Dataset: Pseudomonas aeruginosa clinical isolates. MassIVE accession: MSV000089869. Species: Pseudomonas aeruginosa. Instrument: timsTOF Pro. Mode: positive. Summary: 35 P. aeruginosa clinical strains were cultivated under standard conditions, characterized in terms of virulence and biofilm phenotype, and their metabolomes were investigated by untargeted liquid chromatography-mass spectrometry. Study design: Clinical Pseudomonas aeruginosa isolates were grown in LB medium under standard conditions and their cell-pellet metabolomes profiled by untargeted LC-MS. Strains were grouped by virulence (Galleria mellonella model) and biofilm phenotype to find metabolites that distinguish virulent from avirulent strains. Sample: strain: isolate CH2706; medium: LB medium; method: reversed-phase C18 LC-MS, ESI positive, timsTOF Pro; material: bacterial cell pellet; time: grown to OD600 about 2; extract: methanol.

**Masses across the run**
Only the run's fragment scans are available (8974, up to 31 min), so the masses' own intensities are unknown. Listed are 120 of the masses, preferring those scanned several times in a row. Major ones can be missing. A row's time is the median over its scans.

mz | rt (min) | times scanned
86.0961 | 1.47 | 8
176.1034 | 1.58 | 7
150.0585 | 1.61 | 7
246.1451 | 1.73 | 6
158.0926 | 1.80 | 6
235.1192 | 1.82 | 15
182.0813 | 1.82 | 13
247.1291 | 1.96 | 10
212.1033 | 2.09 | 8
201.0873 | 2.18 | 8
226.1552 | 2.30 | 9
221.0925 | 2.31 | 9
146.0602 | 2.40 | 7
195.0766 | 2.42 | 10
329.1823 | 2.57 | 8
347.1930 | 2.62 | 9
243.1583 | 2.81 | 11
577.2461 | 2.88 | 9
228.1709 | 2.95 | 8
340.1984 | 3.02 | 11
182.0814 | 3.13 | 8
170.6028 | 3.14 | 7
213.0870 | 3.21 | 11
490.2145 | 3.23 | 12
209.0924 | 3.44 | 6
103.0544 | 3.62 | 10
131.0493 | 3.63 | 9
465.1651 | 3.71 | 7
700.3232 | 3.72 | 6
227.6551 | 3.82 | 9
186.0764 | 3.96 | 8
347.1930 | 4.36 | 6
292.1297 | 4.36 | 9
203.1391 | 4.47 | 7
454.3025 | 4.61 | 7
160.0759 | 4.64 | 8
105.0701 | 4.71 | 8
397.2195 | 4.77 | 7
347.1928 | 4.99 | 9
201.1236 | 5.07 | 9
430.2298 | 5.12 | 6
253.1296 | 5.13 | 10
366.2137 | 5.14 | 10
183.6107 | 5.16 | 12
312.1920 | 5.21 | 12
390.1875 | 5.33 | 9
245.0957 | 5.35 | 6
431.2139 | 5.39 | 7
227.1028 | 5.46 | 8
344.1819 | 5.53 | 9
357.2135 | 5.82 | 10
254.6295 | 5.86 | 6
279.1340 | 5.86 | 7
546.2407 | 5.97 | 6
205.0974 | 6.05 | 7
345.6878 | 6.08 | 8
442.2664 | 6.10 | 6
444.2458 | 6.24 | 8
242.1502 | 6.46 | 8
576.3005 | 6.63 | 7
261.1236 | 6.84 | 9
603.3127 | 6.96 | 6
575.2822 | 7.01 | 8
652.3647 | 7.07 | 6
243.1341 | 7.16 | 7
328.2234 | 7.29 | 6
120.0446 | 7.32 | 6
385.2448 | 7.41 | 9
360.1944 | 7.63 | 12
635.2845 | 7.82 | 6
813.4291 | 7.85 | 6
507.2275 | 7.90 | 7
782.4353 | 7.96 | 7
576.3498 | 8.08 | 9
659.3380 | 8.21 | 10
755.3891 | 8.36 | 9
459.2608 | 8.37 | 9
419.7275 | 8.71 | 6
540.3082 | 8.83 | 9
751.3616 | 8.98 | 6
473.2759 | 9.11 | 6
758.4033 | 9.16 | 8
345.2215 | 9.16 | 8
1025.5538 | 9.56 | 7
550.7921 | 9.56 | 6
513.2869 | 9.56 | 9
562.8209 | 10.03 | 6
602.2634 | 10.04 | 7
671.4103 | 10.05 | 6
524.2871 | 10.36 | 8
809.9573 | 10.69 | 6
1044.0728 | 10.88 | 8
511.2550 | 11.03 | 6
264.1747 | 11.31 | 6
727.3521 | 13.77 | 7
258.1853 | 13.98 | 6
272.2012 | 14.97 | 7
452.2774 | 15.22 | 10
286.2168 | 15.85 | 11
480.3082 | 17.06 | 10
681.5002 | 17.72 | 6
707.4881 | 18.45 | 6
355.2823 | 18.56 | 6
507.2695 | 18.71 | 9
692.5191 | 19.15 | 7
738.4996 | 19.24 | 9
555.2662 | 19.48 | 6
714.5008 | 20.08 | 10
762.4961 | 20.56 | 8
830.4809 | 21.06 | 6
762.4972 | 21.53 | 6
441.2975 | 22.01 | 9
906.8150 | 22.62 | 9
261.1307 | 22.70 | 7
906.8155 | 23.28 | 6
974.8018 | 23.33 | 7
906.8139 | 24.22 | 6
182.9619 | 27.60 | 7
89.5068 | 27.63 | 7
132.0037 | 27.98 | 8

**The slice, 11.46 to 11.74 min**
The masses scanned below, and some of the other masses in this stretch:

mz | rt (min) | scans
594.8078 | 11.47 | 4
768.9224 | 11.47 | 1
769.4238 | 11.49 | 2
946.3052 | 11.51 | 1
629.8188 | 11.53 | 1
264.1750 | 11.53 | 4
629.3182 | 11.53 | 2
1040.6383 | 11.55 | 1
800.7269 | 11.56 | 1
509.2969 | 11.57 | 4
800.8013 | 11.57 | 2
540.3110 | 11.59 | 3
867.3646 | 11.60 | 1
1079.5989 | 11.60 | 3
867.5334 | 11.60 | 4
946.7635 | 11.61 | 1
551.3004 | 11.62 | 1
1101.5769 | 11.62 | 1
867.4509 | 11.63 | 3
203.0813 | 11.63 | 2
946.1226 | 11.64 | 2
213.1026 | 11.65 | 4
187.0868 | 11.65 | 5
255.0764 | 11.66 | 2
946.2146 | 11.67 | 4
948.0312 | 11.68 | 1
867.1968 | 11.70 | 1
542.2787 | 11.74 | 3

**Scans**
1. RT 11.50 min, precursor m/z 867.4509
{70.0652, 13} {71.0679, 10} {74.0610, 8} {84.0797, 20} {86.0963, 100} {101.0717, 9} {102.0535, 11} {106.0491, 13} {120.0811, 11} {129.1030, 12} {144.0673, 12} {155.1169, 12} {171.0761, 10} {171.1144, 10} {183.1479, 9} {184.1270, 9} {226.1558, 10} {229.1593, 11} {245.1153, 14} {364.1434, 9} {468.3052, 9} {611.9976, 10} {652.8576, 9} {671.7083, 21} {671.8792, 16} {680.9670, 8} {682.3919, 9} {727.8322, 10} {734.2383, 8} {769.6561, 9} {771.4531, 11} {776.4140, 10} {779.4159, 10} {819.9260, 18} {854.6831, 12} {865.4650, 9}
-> Fragments with one fitting formula: 171.0761 C7H11N2O3+, 129.1030 C6H13N2O+, 120.0811 C8H10N+, 86.0963 C5H12N+, 70.0652 C4H8N+. Often a marker: 86.0963 (leucine or isoleucine immonium); isomers are possible. No formula scored well. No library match.

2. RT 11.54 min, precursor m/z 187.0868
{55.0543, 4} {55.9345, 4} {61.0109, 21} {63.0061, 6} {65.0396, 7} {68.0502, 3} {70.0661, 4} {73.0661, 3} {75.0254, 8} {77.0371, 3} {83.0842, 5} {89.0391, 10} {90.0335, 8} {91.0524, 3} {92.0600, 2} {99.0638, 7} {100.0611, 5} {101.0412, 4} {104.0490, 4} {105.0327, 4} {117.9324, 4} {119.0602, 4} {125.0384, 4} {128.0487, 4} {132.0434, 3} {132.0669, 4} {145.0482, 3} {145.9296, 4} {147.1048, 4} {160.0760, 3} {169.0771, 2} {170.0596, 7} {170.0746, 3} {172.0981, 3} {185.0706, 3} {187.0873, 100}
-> Best ion formula, uncertain: C11H11N2O+.

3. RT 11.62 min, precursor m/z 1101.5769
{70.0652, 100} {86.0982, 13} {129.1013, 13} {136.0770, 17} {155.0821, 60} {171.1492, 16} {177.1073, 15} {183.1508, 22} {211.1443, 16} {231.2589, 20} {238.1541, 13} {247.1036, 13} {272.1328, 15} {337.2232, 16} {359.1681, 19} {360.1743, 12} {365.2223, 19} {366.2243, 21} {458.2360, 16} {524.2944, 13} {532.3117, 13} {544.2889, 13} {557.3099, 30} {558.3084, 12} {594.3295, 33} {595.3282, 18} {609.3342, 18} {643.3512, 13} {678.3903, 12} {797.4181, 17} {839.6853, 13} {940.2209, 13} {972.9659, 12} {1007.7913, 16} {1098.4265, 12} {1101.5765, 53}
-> Fragments with one fitting formula: 171.1492 C9H19N2O+, 155.0821 C7H11N2O2+, 70.0652 C4H8N+. Often a marker: 70.0652 (proline immonium); isomers are possible. No formula scored well. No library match.

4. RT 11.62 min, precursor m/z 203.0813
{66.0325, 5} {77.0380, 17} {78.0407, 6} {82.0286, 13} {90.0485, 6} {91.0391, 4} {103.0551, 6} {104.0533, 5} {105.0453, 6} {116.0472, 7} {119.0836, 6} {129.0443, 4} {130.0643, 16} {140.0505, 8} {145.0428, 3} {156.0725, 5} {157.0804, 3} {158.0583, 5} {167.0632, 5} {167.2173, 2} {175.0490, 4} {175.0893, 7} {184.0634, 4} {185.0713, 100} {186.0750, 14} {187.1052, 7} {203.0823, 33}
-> Likely Vasicinone, O=c1c2ccccc2nc2n1CCC2O (C11H10N2O2, [M+H]+). A better scan would help confirm this. Confidence 0.81.
Candidates for C11H10N2O2 [M+H]+, with the chance of each:
Vasicinone, O=c1c2ccccc2nc2n1CCC2O 81%
other 19%
Annotated peaks:
m/z 77.0380 C6H5+ phenyl
m/z 82.0286 C4H4NO+ (loss of C7H7NO)
m/z 103.0551 C8H7+ (loss of C3H4N2O2)
m/z 105.0453 C6H5N2+ (loss of C5H6O2)
m/z 130.0643 C9H8N+ (loss of C2H3NO2)
m/z 140.0505 C10H6N+ (loss of CH5NO2)
m/z 185.0713 C11H9N2O+ (loss of H2O)
m/z 203.0823 C11H11N2O2+ (precursor)

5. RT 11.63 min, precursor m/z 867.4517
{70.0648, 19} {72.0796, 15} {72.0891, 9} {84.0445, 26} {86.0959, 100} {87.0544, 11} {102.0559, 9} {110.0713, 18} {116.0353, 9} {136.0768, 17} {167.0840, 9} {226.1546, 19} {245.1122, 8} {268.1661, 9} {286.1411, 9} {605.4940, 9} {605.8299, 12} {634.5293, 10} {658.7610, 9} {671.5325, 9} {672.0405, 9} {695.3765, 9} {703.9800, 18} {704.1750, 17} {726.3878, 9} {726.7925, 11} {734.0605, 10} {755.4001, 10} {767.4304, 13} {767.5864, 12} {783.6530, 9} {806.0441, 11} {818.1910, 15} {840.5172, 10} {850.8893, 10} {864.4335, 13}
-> Fragments with one fitting formula: 110.0713 C5H8N3+, 84.0445 C4H6NO+, 70.0648 C4H8N+. Often a marker: 110.0713 (histidine immonium), 84.0445 (glutamate or glutamine fragment), 70.0648 (proline immonium); isomers are possible. No formula scored well. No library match.

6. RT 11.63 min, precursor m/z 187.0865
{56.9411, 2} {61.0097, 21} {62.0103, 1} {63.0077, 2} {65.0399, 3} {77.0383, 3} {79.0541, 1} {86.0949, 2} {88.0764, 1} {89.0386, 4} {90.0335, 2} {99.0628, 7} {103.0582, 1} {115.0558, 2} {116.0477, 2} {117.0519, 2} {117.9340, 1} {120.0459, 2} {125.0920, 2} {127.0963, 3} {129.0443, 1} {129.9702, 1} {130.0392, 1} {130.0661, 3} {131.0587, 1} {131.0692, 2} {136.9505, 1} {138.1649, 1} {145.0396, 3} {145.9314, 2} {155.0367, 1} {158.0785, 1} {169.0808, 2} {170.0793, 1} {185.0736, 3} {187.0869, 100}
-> Best ion formula, uncertain: C11H11N2O+.

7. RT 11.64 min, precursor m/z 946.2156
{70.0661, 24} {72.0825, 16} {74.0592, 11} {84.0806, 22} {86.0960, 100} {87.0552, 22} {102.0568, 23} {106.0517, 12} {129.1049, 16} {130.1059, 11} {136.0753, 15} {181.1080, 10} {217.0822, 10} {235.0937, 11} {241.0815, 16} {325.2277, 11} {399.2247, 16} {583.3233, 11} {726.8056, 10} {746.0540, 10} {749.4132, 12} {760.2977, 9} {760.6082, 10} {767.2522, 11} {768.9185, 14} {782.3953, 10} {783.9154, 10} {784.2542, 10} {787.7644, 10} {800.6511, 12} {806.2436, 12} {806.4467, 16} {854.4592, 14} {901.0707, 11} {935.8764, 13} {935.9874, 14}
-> Fragments with one fitting formula: 87.0552 C3H7N2O+, 86.0960 C5H12N+, 84.0806 C5H10N+. Often a marker: 86.0960 (leucine or isoleucine immonium), 84.0806 (lysine or pipecolate immonium); isomers are possible. No formula scored well. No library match.

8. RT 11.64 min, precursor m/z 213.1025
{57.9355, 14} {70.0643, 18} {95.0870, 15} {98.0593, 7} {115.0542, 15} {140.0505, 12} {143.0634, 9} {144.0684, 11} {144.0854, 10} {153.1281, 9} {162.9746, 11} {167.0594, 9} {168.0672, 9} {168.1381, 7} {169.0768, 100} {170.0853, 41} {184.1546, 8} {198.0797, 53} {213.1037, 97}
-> C13H13N2O+; most likely C13H12N2O as [M+H]+. No structure assigned. A better scan would help confirm this. Confidence 0.85.
Candidates for C13H12N2O [M+H]+, with the chance of each:
Harmine, COc1ccc2c(c1)[nH]c1c(C)nccc12 23%
6-Methoxyharman, COc1ccc2[nH]c3c(C)nccc3c2c1 11%
other 66%
Annotated peaks:
m/z 70.0643 C4H8N+ (loss of C9H5NO)
m/z 98.0593 C5H8NO+ (loss of C8H5N)
m/z 115.0542 C9H7+ (loss of C4H6N2O)
m/z 140.0505 C10H6N+ (loss of C3H7NO)
m/z 144.0684 C9H8N2+•
m/z 169.0768 C11H9N2+ (loss of C2H4O)
m/z 198.0797 C12H10N2O+•
m/z 213.1037 C13H13N2O+ (precursor)

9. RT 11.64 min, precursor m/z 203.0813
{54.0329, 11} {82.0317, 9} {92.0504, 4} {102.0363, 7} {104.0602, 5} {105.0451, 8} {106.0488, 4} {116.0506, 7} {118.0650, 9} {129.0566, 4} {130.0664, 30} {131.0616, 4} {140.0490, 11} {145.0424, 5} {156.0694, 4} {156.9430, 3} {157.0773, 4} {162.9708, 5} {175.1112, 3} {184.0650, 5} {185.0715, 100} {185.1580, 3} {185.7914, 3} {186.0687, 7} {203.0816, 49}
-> Likely Vasicinone, O=c1c2ccccc2nc2n1CCC2O (C11H10N2O2, [M+H]+). Confidence 0.71.
Candidates for C11H10N2O2 [M+H]+, with the chance of each:
Vasicinone, O=c1c2ccccc2nc2n1CCC2O 71%
other 29%
Annotated peaks:
m/z 54.0329 C3H4N+ (loss of C8H7NO2)
m/z 92.0504 C6H6N+ (loss of C5H5NO2)
m/z 105.0451 C6H5N2+ (loss of C5H6O2)
m/z 116.0506 C8H6N+ (loss of C3H5NO2)
m/z 118.0650 C8H8N+ (loss of C3H3NO2)
m/z 140.0490 C10H6N+ (loss of CH5NO2)
m/z 185.0715 C11H9N2O+ (loss of H2O)
m/z 203.0816 C11H11N2O2+ (precursor)

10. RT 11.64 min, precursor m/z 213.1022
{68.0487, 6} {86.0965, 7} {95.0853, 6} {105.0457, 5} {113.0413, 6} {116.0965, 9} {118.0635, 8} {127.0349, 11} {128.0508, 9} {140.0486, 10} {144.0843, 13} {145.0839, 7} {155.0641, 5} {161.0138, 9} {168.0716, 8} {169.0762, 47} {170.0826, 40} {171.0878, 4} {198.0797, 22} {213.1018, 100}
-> Ion formula C13H13N2O+; adduct and structure open. A better scan would help confirm this.

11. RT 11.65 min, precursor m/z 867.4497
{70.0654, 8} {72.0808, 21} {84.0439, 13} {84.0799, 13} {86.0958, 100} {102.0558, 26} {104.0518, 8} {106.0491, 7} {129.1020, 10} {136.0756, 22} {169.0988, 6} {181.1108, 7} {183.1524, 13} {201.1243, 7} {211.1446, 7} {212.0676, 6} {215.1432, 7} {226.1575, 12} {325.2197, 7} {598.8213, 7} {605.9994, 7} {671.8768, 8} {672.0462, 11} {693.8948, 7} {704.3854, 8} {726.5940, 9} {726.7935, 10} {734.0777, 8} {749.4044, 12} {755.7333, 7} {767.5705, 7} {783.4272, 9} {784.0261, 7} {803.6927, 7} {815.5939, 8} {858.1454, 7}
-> Fragments with one fitting formula: 136.0756 C8H10NO+, 129.1020 C6H13N2O+, 72.0808 C4H10N+, 70.0654 C4H8N+. Often a marker: 136.0756 (tyrosine immonium); isomers are possible. No formula scored well. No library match.

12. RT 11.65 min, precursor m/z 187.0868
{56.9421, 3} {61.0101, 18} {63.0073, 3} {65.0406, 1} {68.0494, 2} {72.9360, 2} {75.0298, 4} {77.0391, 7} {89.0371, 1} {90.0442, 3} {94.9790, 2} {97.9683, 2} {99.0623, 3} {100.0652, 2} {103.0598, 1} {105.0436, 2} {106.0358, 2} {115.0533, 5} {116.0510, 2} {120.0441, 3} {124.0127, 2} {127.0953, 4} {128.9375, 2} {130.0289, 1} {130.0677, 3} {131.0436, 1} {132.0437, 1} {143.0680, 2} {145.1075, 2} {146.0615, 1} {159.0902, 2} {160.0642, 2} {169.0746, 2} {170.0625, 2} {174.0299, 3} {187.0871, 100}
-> Best ion formula, uncertain: C11H11N2O+. A better scan would help confirm this.

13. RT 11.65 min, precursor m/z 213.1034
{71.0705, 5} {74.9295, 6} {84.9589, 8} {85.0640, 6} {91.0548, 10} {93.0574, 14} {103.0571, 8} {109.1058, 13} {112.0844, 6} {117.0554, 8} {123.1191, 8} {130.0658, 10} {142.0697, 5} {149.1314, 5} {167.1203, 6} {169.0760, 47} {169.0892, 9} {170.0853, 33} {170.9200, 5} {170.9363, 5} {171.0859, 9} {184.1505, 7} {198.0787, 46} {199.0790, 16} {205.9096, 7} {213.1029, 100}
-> Fragments with one fitting formula: 130.0658 C9H8N+, 91.0548 C7H7+. Often a marker: 130.0658 (indole methylene), 91.0548 (benzyl or tropylium); isomers are possible. No formula scored well. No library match.

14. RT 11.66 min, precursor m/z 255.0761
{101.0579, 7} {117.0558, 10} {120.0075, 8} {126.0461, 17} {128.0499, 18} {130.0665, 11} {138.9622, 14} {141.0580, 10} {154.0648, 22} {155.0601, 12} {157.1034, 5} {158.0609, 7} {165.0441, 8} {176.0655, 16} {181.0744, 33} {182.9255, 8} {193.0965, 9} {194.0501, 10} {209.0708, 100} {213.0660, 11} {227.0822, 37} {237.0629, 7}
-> C14H11N2O3+; most likely C14H10N2O3 as [M+H]+. No structure assigned. Confidence 0.88.
Annotated peaks:
m/z 126.0461 C10H6+•
m/z 128.0499 C9H6N+ (loss of C5H5NO3)
m/z 141.0580 C10H7N+•
m/z 154.0648 C11H8N+ (loss of C3H3NO3)
m/z 155.0601 C10H7N2+ (loss of C4H4O3)
m/z 158.0609 C10H8NO+ (loss of C4H3NO2)
m/z 209.0708 C13H9N2O+ (loss of CH2O2)
m/z 213.0660 C12H9N2O2+ (loss of C2H2O)
m/z 227.0822 C13H11N2O2+ (loss of CO)

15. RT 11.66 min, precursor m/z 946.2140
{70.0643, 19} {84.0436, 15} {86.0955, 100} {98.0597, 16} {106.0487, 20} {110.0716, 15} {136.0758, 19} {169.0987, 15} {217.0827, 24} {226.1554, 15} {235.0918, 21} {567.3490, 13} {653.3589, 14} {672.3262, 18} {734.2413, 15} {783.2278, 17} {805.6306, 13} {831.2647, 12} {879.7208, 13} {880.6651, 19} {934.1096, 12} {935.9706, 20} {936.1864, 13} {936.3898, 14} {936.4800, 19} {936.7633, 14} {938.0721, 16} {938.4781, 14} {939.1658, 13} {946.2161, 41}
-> Fragments with one fitting formula: 136.0758 C8H10NO+, 110.0716 C5H8N3+. Often a marker: 136.0758 (tyrosine immonium), 110.0716 (histidine immonium); isomers are possible. No formula scored well. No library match.

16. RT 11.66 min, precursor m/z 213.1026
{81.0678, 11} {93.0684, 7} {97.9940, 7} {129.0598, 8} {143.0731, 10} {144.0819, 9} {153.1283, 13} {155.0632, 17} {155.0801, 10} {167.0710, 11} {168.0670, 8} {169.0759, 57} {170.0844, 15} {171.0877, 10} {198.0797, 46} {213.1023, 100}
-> C13H13N2O+; most likely C13H12N2O as [M+H]+. No structure assigned. A better scan would help confirm this. Confidence 0.82.
Candidates for C13H12N2O [M+H]+, with the chance of each:
Harmine, COc1ccc2c(c1)[nH]c1c(C)nccc12 23%
6-Methoxyharman, COc1ccc2[nH]c3c(C)nccc3c2c1 14%
7-methoxy-1-methyl-2H-pyrido[3,4-b]indole, COc1ccc2c3cc[nH]c(C)c-3nc2c1 7%
other 56%
Annotated peaks:
m/z 143.0731 C10H9N+•
m/z 144.0819 C10H10N+ (loss of C3H3NO)
m/z 169.0759 C11H9N2+ (loss of C2H4O)
m/z 170.0844 C11H10N2+•
m/z 198.0797 C12H10N2O+•
m/z 213.1023 C13H13N2O+ (precursor)

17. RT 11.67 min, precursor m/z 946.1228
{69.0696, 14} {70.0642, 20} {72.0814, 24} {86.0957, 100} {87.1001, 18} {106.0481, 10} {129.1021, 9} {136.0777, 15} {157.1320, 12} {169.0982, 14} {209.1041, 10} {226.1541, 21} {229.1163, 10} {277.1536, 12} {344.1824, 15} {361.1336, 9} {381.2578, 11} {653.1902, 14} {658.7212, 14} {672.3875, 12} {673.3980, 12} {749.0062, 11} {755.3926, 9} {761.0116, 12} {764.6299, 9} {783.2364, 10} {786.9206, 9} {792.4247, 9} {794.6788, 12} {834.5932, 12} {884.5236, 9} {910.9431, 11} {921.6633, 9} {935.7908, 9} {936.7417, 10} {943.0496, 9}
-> Fragments with one fitting formula: 129.1021 C6H13N2O+, 72.0814 C4H10N+, 69.0696 C5H9+. No formula scored well. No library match.

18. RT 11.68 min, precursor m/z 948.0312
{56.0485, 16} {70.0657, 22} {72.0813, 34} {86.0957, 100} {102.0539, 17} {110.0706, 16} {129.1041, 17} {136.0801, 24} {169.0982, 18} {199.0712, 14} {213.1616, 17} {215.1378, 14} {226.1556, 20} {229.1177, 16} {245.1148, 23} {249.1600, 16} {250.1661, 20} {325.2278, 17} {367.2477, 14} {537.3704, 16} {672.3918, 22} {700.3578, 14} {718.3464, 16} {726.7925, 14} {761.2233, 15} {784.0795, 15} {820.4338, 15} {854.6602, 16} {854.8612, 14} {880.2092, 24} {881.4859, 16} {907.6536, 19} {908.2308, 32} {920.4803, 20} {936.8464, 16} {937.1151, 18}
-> Fragments with one fitting formula: 72.0813 C4H10N+, 70.0657 C4H8N+. Often a marker: 70.0657 (proline immonium); isomers are possible. No formula scored well. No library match.

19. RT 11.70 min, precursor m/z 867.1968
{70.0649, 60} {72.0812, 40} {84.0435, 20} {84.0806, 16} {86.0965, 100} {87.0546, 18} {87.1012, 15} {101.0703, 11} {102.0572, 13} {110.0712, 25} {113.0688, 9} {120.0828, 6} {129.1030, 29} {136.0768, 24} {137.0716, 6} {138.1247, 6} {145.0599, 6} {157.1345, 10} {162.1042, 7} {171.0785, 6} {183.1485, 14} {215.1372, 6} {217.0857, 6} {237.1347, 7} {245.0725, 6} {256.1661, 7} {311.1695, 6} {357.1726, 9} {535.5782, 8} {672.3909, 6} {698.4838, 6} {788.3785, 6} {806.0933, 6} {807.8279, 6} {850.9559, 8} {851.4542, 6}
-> Fragments with one fitting formula: 137.0716 C7H9N2O+, 110.0712 C5H8N3+, 86.0965 C5H12N+, 84.0806 C5H10N+, 72.0812 C4H10N+, 70.0649 C4H8N+. Often a marker: 110.0712 (histidine immonium), 86.0965 (leucine or isoleucine immonium), 84.0806 (lysine or pipecolate immonium); isomers are possible. No formula scored well. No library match.

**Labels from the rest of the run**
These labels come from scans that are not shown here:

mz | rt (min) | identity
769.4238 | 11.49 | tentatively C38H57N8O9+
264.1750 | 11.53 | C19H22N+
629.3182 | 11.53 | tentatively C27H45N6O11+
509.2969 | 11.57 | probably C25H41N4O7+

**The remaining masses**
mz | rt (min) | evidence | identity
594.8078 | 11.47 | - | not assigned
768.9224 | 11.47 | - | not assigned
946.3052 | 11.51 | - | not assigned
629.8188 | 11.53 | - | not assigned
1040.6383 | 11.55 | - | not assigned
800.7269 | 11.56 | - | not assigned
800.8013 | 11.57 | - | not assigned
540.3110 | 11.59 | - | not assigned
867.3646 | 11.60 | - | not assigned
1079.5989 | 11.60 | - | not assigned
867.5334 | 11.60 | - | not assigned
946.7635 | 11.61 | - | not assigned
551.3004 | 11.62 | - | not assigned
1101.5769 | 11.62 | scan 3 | not assigned
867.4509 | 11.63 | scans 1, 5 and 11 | not assigned
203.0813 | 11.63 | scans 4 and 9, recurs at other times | likely Vasicinone, C11H10N2O2 [M+H]+ (perhaps background, or a peak's tail)
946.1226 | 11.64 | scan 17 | not assigned
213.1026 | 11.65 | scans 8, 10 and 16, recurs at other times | probably C13H12N2O [M+H]+ (perhaps background, or a peak's tail)
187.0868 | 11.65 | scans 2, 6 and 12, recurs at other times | tentatively C11H11N2O+ (perhaps background, or a peak's tail)
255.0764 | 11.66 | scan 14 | probably C14H10N2O3 [M+H]+
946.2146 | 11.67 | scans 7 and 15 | not assigned
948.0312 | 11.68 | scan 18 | not assigned
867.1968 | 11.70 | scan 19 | not assigned
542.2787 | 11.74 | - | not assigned